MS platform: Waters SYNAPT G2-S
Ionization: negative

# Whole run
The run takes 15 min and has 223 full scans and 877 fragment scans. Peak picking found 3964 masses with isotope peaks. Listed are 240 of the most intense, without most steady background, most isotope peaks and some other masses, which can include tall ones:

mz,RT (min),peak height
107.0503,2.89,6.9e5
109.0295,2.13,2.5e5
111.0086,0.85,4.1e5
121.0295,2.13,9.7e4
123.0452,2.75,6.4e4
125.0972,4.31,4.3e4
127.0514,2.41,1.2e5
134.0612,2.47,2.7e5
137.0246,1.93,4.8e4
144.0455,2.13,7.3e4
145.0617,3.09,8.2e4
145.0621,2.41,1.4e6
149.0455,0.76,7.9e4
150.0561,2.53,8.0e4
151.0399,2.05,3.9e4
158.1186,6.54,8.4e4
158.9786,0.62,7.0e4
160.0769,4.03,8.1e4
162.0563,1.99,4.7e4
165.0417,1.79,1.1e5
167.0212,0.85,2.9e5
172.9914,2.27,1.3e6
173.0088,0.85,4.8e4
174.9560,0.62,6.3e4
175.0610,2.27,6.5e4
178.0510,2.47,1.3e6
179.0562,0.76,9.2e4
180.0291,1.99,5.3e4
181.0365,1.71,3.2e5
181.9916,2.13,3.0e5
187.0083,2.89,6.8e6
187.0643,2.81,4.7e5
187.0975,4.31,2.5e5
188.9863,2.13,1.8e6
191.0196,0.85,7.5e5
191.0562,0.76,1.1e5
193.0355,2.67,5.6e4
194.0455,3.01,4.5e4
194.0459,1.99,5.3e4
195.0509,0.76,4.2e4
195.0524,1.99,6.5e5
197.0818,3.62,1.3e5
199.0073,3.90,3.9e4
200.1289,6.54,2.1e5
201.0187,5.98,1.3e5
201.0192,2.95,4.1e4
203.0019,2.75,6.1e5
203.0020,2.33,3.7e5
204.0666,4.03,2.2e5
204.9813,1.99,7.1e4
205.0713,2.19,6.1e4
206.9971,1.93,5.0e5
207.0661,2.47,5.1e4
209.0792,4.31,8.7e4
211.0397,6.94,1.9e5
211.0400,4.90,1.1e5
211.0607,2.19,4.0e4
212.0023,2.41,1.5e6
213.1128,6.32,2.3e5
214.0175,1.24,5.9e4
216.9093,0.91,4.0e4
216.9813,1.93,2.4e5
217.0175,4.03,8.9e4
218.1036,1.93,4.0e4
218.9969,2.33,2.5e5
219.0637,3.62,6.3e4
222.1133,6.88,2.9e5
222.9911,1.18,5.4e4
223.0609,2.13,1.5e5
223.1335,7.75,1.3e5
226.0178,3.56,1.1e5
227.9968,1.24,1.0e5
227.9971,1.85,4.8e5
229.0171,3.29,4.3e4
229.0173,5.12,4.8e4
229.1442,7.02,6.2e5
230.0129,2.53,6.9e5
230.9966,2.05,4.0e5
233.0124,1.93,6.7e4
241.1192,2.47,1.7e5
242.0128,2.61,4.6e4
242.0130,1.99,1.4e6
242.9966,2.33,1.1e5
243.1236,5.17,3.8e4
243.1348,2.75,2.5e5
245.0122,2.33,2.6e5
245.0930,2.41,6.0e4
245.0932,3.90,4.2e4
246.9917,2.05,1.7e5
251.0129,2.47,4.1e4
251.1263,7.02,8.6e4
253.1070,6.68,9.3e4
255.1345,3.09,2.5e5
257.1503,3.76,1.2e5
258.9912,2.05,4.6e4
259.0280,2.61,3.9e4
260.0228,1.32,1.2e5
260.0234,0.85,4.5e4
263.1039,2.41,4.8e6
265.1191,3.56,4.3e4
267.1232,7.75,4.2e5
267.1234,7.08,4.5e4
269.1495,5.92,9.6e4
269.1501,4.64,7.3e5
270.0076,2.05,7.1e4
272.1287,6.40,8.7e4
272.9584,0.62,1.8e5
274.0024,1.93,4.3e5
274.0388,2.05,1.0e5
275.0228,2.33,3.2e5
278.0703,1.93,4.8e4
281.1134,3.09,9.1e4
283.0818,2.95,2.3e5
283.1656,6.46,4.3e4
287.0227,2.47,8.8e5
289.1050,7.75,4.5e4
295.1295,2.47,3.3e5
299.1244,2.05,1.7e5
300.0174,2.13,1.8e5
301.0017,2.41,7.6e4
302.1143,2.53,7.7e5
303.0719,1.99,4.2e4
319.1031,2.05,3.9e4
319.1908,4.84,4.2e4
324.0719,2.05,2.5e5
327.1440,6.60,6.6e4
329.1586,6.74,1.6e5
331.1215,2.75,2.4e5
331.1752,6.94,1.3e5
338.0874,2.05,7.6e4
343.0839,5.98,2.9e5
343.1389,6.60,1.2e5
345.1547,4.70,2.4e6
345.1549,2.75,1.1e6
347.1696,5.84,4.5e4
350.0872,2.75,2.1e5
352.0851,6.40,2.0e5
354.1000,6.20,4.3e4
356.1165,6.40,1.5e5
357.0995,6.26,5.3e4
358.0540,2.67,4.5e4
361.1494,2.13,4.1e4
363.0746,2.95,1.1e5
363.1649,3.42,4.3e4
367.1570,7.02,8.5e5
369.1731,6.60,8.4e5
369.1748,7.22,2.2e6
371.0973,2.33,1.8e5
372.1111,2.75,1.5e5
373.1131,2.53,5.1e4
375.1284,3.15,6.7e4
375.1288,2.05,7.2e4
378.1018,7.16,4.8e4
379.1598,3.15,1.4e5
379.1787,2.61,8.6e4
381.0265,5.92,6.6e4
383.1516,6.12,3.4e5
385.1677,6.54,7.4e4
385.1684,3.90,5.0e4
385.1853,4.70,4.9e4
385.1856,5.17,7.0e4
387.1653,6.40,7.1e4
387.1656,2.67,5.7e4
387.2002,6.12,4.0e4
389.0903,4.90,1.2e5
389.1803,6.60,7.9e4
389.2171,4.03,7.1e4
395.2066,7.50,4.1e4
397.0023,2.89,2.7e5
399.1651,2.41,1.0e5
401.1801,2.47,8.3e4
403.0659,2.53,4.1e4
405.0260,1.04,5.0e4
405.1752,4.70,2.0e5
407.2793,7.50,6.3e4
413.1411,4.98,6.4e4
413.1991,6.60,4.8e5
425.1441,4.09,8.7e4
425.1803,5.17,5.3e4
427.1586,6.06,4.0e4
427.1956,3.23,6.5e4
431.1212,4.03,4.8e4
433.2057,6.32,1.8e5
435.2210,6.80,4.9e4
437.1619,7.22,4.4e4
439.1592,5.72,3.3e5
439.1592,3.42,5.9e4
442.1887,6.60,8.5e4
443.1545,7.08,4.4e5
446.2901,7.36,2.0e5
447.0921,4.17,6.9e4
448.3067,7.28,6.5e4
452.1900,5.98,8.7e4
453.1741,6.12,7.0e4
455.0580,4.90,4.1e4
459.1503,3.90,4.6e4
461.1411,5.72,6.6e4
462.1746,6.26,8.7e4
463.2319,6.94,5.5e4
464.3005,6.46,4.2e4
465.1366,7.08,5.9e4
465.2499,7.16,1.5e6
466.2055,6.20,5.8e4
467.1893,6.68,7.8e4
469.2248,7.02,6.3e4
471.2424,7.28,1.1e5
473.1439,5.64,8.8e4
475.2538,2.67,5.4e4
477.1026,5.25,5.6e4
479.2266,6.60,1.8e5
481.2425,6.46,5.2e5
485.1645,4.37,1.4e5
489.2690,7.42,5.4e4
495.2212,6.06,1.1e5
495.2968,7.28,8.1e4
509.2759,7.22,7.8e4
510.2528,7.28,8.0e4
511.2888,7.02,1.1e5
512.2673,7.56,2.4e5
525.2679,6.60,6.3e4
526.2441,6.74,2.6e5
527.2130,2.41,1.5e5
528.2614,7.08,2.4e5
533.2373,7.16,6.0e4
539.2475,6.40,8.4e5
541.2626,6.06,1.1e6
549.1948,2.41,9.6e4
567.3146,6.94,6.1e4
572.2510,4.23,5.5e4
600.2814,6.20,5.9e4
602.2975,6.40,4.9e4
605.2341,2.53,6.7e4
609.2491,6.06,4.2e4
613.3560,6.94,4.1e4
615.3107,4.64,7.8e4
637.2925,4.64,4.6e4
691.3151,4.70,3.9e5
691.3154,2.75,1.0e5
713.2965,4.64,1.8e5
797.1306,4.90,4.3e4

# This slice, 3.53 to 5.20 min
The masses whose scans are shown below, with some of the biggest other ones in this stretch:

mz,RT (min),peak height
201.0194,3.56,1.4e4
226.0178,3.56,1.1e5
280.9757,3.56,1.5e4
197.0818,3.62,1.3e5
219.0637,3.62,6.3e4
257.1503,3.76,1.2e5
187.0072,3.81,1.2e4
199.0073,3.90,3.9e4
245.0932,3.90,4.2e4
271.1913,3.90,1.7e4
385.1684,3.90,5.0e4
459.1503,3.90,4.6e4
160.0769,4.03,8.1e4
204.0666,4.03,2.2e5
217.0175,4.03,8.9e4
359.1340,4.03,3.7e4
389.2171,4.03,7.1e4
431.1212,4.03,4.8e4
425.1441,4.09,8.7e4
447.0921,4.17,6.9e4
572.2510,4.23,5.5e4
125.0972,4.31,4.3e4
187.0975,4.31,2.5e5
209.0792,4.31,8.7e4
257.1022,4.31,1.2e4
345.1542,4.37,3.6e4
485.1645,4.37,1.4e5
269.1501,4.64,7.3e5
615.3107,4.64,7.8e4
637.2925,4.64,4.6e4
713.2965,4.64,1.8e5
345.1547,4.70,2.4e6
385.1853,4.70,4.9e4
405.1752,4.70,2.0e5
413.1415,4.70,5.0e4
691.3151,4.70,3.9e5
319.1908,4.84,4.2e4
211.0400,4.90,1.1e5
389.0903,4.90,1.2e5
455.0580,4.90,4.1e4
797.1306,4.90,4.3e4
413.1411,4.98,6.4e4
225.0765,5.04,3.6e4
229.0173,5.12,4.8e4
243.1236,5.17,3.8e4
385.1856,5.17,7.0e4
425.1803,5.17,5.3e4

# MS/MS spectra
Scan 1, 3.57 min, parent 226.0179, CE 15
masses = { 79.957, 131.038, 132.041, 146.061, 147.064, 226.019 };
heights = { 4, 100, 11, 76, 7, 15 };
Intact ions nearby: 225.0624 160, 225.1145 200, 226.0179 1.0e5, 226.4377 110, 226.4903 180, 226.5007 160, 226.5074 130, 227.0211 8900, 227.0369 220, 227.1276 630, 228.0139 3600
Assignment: Ion formula probably C9H8NO4S-. Estimated probability 0.87.
Peaks:
  146.061 C9H8NO- (loss of SO3)
  226.019 C9H8NO4S- (precursor)

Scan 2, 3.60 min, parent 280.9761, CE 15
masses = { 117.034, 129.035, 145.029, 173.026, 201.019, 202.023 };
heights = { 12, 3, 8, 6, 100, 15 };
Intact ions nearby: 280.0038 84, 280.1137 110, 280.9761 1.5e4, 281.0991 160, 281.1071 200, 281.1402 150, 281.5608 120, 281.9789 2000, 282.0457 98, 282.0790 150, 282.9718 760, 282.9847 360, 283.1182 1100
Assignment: Likely formula C11H6O7S ([M-H]-, ion C11H5O7S-). Estimated probability 0.99. Likely class: Coumarins and derivatives.
Possible structures for C11H6O7S [M-H]- (probability):
  Bergaptol sulfate, O=c1ccc2c(OS(=O)(=O)O)c3ccoc3cc2o1 22%
  (7-oxofuro[3,2-g]chromen-9-yl) hydrogen sulfate, O=c1ccc2cc3ccoc3c(OS(=O)(=O)O)c2o1 (in silico) 4%
  other 74%
Peaks:
  117.034 C8H5O- (loss of C3O6S)
  145.029 C9H5O2- (loss of C2O5S)

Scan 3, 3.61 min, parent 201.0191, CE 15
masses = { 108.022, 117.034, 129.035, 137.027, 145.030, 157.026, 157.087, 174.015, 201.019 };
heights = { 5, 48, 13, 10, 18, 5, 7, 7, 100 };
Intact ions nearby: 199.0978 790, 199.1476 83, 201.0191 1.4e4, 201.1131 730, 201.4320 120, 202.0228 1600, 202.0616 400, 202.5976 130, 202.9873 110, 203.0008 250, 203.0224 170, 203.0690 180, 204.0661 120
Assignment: Elutes with scan 2, which has this ion among its fragments, so it may be a piece formed before the scan. Going by this scan only: Tentatively Bergaptol, O=c1ccc2c(O)c3ccoc3cc2o1 (C11H6O4, [M-H]-). Estimated probability 0.52. Likely class: Coumarins and derivatives.
Possible structures for C11H6O4 [M-H]- (probability):
  Bergaptol, O=c1ccc2c(O)c3ccoc3cc2o1 52%
  Isobergaptol, O=c1ccc2c(O)cc3occc3c2o1 4%
  4-hydroxyfuro[3,2-g]chromen-5-one, O=c1ccoc2cc3occc3c(O)c12 (in silico) 3%
  other 41%
Peaks:
  117.034 C8H5O- (loss of C3O3)
  129.035 C9H5O- (loss of C2O3)
  145.030 C9H5O2- (loss of C2O2)
  201.019 C11H5O4- (precursor)

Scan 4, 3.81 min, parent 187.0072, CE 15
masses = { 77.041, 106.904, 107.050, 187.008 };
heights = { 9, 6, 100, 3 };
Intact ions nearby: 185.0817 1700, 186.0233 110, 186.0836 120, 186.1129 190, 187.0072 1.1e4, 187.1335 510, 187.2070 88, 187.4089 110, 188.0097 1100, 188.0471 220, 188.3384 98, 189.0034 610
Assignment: Likely formula C7H8O4S ([M-H]-, ion C7H7O4S-). Estimated probability 0.88.
Possible structures for C7H8O4S [M-H]- (probability):
  p-Cresol sulfate, Cc1ccc(OS(=O)(=O)O)cc1 37%
  o-cresol sulfate, Cc1ccccc1OS(=O)(=O)O 3%
  other 60%
Peaks:
  77.041 C6H5- (loss of CH2O4S)
  107.050 C7H7O- (loss of SO3)
  187.008 C7H7O4S- (precursor)

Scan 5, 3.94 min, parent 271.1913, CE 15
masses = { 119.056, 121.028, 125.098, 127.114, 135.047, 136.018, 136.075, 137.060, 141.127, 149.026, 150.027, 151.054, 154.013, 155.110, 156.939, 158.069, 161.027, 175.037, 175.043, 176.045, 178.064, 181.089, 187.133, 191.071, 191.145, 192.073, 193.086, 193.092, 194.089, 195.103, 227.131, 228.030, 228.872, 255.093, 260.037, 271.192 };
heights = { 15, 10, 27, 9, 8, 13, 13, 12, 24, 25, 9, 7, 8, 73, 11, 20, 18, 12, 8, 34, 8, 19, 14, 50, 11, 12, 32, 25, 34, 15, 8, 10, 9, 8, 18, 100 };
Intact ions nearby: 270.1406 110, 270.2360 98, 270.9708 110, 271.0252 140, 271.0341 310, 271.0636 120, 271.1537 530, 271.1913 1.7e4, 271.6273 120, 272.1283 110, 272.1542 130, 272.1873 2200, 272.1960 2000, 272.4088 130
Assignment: Ion formula probably C15H27O4-. Much of the strong signal is not assigned to this ion.

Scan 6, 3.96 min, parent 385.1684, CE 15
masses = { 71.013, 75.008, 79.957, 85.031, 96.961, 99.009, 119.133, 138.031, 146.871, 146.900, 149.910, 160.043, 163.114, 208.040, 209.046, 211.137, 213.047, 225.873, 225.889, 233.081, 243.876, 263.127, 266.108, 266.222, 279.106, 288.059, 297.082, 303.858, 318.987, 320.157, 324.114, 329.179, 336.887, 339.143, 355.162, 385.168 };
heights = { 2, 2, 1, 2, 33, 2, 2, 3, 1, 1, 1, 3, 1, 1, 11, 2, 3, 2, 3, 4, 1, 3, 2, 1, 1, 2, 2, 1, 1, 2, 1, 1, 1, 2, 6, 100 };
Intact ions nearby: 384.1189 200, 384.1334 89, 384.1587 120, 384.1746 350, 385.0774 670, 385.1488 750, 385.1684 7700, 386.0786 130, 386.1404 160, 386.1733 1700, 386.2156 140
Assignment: Likely formula C19H30O6S ([M-H]-, ion C19H29O6S-). Estimated probability 0.90. Likely class: Steroids and steroid derivatives. A better scan would help confirm this.
Possible structures for C19H30O6S [M-H]- (probability):
  CC12CCC(OS(=O)(=O)O)CC1=CCC1C2CCC2(C)C(O)C(O)CC12 9%
  CC12CCC3C(CCC4C(O)C(OS(=O)(=O)O)CCC43C)C1CCC2=O 7%
  11-beta-Hydroxyandrosterone-3-sulfate, CC12CC(O)C3C(CCC4CC(OS(=O)(=O)O)CCC43C)C1CCC2=O 7%
  CC12CCC(O)CC1=CC(O)C1C2CCC2(C)C(OS(=O)(=O)O)CCC12 3%
  other 74%
Peaks:
  71.013 C3H3O2-
  75.008 C2H3O3-
  85.031 C4H5O2-
  96.961 HO4S-
  99.009 C4H3O3-
  163.114 C11H15O-
  209.046 C10H9O5- (loss of C9H20OS)
  233.081 C13H13O4-
  263.127 C15H19O4- (loss of C4H10O2S)
  279.106 C15H19O3S- (loss of C4H10O3)
  297.082 C14H17O5S- (loss of C5H12O)
  329.179 C17H29O4S- (loss of C2O2)
  355.162 C18H27O5S- (loss of CH2O)
  385.168 C19H29O6S- (precursor)

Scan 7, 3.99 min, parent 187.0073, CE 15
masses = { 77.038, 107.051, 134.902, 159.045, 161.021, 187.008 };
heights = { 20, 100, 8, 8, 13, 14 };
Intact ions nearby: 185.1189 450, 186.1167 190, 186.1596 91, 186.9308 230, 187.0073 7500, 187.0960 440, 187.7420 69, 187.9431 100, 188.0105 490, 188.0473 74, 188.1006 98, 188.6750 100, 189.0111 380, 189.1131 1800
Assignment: [M-H]- of C7H8O4S; a weak lead is p-Cresol sulfate, Cc1ccc(OS(=O)(=O)O)cc1 or something close to it. Estimated probability 0.53.
Possible structures for C7H8O4S [M-H]- (probability):
  p-Cresol sulfate, Cc1ccc(OS(=O)(=O)O)cc1 43%
  o-cresol sulfate, Cc1ccccc1OS(=O)(=O)O 5%
  4-methylbenzenesulfonoperoxoic acid, Cc1ccc(S(=O)(=O)OO)cc1 3%
  other 49%
Peaks:
  107.051 C7H7O- (loss of SO3)
  187.008 C7H7O4S- (precursor)

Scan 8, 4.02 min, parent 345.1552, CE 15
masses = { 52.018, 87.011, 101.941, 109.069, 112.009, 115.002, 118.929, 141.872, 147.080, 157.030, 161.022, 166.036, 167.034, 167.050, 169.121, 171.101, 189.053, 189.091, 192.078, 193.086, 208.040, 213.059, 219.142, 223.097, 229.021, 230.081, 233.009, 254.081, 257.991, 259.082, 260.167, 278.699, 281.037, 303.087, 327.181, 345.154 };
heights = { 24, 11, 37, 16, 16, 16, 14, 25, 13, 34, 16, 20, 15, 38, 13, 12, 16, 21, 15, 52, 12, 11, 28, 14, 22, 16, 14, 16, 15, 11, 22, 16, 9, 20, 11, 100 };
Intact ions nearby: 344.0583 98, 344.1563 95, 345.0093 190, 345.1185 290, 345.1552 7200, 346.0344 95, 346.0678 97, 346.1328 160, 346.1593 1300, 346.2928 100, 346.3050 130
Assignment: Ion formula probably C16H25O8-. A better scan would help confirm this.

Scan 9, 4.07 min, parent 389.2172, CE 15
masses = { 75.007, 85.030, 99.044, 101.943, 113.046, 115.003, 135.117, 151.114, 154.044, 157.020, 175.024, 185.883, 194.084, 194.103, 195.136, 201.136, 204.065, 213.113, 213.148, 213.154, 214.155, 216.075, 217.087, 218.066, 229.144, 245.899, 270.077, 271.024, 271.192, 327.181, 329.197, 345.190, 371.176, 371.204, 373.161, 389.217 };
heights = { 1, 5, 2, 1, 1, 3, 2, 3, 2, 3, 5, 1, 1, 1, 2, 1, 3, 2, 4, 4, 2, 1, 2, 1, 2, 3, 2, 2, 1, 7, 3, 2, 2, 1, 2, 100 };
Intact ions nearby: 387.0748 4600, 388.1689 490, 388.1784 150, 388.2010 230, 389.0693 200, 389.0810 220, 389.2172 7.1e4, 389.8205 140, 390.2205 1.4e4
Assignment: Ion formula probably C19H33O8-.

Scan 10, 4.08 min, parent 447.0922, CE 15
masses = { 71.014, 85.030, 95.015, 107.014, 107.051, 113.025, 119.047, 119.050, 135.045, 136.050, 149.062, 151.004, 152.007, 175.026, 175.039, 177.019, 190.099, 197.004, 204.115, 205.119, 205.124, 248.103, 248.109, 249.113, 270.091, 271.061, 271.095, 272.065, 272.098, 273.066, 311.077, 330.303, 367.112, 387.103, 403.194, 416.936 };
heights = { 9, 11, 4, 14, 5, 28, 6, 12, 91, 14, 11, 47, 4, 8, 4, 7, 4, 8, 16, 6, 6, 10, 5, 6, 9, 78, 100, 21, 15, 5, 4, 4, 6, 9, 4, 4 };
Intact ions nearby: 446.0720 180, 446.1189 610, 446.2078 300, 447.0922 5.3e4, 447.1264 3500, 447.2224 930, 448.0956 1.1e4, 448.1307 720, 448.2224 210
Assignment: Composition C21H19O11-; not identified further. Estimated probability 0.98. Likely class: Flavonoids.
Peaks:
  71.014 C3H3O2-
  85.030 C4H5O2-
  95.015 C5H3O2-
  107.051 C7H7O-
  113.025 C5H5O3-
  119.050 C8H7O-
  135.045 C8H7O2-
  149.062 C9H9O2-
  175.026 C6H7O6-
  177.019 C9H5O4-
  271.061 C15H11O5- (loss of C6H8O6)
  311.077 C14H15O8- (loss of C7H4O3)

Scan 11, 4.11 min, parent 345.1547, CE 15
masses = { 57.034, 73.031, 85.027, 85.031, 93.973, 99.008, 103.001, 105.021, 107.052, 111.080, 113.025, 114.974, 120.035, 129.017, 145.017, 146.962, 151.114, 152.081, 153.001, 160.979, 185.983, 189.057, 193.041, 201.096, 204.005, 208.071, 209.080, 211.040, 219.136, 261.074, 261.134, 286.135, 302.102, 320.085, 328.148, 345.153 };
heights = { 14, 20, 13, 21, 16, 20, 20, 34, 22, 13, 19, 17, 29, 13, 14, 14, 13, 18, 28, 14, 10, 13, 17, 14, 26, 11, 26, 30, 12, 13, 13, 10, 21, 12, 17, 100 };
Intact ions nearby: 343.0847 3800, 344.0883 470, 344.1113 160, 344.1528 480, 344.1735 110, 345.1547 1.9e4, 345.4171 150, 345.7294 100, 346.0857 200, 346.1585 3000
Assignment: Composition C16H25O8-; not identified further. A better scan would help confirm this.

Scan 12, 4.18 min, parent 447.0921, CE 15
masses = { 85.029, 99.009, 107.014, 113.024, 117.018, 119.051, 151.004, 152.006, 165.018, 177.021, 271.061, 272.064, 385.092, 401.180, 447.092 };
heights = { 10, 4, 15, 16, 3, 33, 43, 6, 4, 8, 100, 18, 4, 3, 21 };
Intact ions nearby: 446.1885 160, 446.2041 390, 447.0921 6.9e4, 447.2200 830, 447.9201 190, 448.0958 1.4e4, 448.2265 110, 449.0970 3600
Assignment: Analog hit: eriodictoyl-7-O-beta-D-glucopyranosiduronic acid | O=C1CC(c2ccc(O)c(O)c2)Oc2cc(OC3OC(C(=O)O)C(O)C(O)C3O)cc(O)c21 | [M-H]- | delta -15.9949 | -O. 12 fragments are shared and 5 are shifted. Ion C21H19O11-, neutral C21H20O11. The link is tentative.
Peaks:
  85.029 C4H5O2-
  99.009 C4H3O3-
  113.024 C5H5O3-
  117.018 C4H5O4-
  119.051 C8H7O-
  165.018 C8H5O4-
  177.021 C9H5O4-
  271.061 C15H11O5- (loss of C6H8O6)
  447.092 C21H19O11- (precursor)

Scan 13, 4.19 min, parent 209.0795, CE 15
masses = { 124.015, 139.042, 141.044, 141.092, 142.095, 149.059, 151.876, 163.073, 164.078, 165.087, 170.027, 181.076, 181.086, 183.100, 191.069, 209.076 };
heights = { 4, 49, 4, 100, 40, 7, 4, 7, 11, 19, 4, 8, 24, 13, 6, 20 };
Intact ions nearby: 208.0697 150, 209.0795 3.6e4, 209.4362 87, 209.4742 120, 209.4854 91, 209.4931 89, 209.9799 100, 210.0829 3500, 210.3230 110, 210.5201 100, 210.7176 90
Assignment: Ion formula probably C9H14NaO4-. Another ion of the same compound would help confirm this.

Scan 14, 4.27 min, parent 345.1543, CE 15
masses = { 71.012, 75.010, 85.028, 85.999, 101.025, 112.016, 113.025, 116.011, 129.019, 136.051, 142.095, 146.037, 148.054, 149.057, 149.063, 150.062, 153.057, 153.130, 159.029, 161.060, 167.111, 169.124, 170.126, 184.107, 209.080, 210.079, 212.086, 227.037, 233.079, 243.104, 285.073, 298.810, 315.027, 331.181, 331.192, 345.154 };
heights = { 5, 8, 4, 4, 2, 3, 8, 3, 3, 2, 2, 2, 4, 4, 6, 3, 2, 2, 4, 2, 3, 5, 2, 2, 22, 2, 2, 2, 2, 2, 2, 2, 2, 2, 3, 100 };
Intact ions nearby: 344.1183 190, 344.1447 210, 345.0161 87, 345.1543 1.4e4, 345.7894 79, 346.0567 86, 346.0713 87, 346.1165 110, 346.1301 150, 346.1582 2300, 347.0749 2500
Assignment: Ion formula probably C16H25O8-.

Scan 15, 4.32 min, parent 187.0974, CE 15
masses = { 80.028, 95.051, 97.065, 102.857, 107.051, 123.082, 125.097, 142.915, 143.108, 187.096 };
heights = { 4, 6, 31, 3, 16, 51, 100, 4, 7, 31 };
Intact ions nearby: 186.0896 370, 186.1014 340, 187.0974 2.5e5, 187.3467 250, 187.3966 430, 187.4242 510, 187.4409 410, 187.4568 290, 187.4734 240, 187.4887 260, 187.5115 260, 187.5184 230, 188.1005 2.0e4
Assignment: Level 3: C9H16O4 | [M-H]- | Azelaic acid or isomer | O=C(O)CCCCCCCC(=O)O In shorthand, FA 9:1;O2. Class: Lipids and lipid-like molecules / Fatty Acyls.
Peaks:
  95.051 C6H7O- (loss of C3H8O3)
  97.065 C6H9O- (loss of C3H6O3)
  123.082 C8H11O- (loss of CH2O2 + H2O)
  125.097 C8H13O- (loss of CH2O3)
  143.108 C8H15O2- (loss of CO2)
  187.096 C9H15O4- (precursor)

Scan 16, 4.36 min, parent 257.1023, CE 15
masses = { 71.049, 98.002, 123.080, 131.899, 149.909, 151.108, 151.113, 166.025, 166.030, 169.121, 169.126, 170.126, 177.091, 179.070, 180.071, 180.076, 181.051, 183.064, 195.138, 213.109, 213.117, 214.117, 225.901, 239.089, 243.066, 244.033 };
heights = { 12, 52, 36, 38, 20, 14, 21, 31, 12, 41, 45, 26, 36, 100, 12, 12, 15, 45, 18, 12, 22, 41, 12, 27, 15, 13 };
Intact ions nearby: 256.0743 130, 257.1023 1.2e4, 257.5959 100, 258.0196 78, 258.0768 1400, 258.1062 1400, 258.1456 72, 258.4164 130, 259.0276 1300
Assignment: Ion formula probably C12H17O6-. Much of the strong signal is not assigned to this ion.

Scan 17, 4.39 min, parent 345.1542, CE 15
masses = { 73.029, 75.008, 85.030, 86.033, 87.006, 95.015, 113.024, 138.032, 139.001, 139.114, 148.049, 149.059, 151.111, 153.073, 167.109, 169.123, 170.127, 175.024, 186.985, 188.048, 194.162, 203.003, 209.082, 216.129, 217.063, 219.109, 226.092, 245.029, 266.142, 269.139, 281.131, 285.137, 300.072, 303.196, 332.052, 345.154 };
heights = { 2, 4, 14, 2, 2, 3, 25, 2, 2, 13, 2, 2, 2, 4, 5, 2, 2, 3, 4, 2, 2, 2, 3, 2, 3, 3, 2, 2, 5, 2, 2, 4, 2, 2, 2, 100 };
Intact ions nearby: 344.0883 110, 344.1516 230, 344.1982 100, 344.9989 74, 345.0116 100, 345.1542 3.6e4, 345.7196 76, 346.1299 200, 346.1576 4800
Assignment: Ion formula probably C16H25O8-. Estimated probability 0.62.
Peaks:
  73.029 C3H5O2-
  75.008 C2H3O3-
  85.030 C4H5O2-
  95.015 C5H3O2-
  113.024 C5H5O3-
  139.114 C9H15O-
  167.109 C10H15O2- (loss of C6H10O6)
  169.123 C10H17O2- (loss of C6H8O6)
  175.024 C6H7O6- (loss of C10H18O2)
  209.082 C11H13O4- (loss of C5H12O4)
  245.029 C9H9O8- (loss of C7H16)
  269.139 C14H21O5- (loss of C2H4O3)
  345.154 C16H25O8- (precursor)

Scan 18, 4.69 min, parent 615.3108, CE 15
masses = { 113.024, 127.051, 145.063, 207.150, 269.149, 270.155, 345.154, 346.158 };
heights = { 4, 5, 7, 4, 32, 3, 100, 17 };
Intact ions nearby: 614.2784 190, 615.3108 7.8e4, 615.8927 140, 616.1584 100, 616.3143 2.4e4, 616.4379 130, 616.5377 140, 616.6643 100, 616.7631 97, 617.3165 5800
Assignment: Composition C29H47N2O12-; not identified further. Estimated probability 0.96. Likely class: Carboxylic acids and derivatives.
Peaks:
  127.051 C5H7N2O2-
  145.063 C5H9N2O3-
  207.150 C12H19N2O-
  269.149 C13H21N2O4-

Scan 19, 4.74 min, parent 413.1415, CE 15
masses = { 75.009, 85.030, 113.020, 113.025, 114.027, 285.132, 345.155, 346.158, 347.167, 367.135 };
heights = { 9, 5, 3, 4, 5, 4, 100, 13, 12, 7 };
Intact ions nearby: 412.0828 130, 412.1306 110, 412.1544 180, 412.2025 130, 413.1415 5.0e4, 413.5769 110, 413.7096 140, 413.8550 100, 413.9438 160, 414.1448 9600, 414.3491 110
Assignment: Composition C17H26NaO10-; not identified further. Another ion of the same compound would help confirm this. Estimated probability 0.96.
Peaks:
  75.009 C2H3O3-
  85.030 C4H5O2-
  113.025 C5H5O3-
  367.135 C16H24NaO8- (loss of CH2O2)

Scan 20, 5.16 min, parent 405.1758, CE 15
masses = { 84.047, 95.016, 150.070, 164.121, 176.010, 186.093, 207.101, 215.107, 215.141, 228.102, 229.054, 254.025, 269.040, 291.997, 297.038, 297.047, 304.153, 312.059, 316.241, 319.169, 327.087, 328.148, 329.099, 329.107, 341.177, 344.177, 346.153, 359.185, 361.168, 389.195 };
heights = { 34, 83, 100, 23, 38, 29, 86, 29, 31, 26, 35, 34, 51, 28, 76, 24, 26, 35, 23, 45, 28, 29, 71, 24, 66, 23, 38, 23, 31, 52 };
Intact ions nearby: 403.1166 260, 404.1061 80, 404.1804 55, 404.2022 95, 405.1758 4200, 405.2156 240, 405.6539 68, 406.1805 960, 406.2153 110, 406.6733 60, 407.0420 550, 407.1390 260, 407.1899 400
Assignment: Ion formula probably C18H29O10-. A better scan would help confirm this. Much of the strong signal is not assigned to this ion.

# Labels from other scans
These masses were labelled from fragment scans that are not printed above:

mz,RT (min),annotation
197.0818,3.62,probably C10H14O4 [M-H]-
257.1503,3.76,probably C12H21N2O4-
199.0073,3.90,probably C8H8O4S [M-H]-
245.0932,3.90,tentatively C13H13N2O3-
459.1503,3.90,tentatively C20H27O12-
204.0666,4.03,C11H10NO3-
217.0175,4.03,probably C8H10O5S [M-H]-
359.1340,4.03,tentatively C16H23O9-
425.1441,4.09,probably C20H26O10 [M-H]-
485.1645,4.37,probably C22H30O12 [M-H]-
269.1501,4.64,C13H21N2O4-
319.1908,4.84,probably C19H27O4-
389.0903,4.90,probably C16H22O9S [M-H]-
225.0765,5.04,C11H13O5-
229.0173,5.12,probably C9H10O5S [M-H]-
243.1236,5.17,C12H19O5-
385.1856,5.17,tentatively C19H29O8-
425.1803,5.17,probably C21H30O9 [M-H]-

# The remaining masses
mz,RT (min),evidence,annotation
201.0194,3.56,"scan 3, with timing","tentatively Bergaptol, C11H6O4 [M-H]-, though it may just be an in-source fragment of the molecule that gives 280.9757 (C11H6O7S)"
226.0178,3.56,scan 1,tentatively C9H8NO4S-
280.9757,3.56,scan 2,probably C11H6O7S [M-H]-
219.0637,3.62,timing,probably [M+Na-2H]- of the molecule that gives 197.0818 (C10H14O4)
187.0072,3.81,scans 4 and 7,"tentatively p-Cresol sulfate or an isomer, C7H8O4S [M-H]-"
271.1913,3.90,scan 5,tentatively C15H27O4- (the spectrum may be mixed)
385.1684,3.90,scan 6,probably C19H30O6S [M-H]-
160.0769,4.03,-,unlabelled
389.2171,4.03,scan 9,tentatively C19H33O8-
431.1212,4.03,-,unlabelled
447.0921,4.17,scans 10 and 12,probably C21H20O11 [M-H]-
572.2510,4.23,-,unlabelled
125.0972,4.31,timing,probably an in-source fragment of the molecule that gives 187.0975 (tentatively Azelaic acid or an isomer)
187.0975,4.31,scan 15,"tentatively Azelaic acid or an isomer, C9H16O4 [M-H]-"
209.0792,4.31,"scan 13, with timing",probably [M+Na-2H]- of the molecule that gives 187.0975 (tentatively Azelaic acid or an isomer)
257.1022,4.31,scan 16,tentatively C12H17O6- (the spectrum may be mixed)
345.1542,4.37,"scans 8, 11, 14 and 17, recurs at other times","tentatively C16H25O8- (perhaps background, or a peak's tail)"
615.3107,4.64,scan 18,C29H47N2O12-
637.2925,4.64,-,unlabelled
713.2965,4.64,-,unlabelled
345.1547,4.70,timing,probably [M-H]- of the molecule that gives 405.1752 (tentatively C16H26O8)
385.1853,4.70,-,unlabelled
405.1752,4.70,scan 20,"tentatively C18H29O10- (the spectrum may be mixed), which with 345.1547 and 413.1415 fits [M+CH3COO]- of C16H26O8"
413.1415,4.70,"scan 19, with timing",probably [M-H+HCOONa]- of the molecule that gives 405.1752 (tentatively C16H26O8)
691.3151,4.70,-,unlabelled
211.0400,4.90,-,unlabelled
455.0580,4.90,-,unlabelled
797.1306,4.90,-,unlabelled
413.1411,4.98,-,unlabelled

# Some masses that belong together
- At 3.62 min, 2 masses probably come from one molecule, C10H14O4: 197.0818 [M-H]- and 219.0637 [M+Na-2H]-.
- At 4.31 min, 3 masses probably come from one molecule, tentatively Azelaic acid or an isomer (C9H16O4): 187.0975 [M-H]-, 209.0792 [M+Na-2H]- and 125.0972 fragment.
- At 4.70 min, 3 masses probably come from one molecule, C16H26O8: 405.1752 [M+CH3COO]-, 345.1547 [M-H]- and 413.1415 [M-H+HCOONa]-.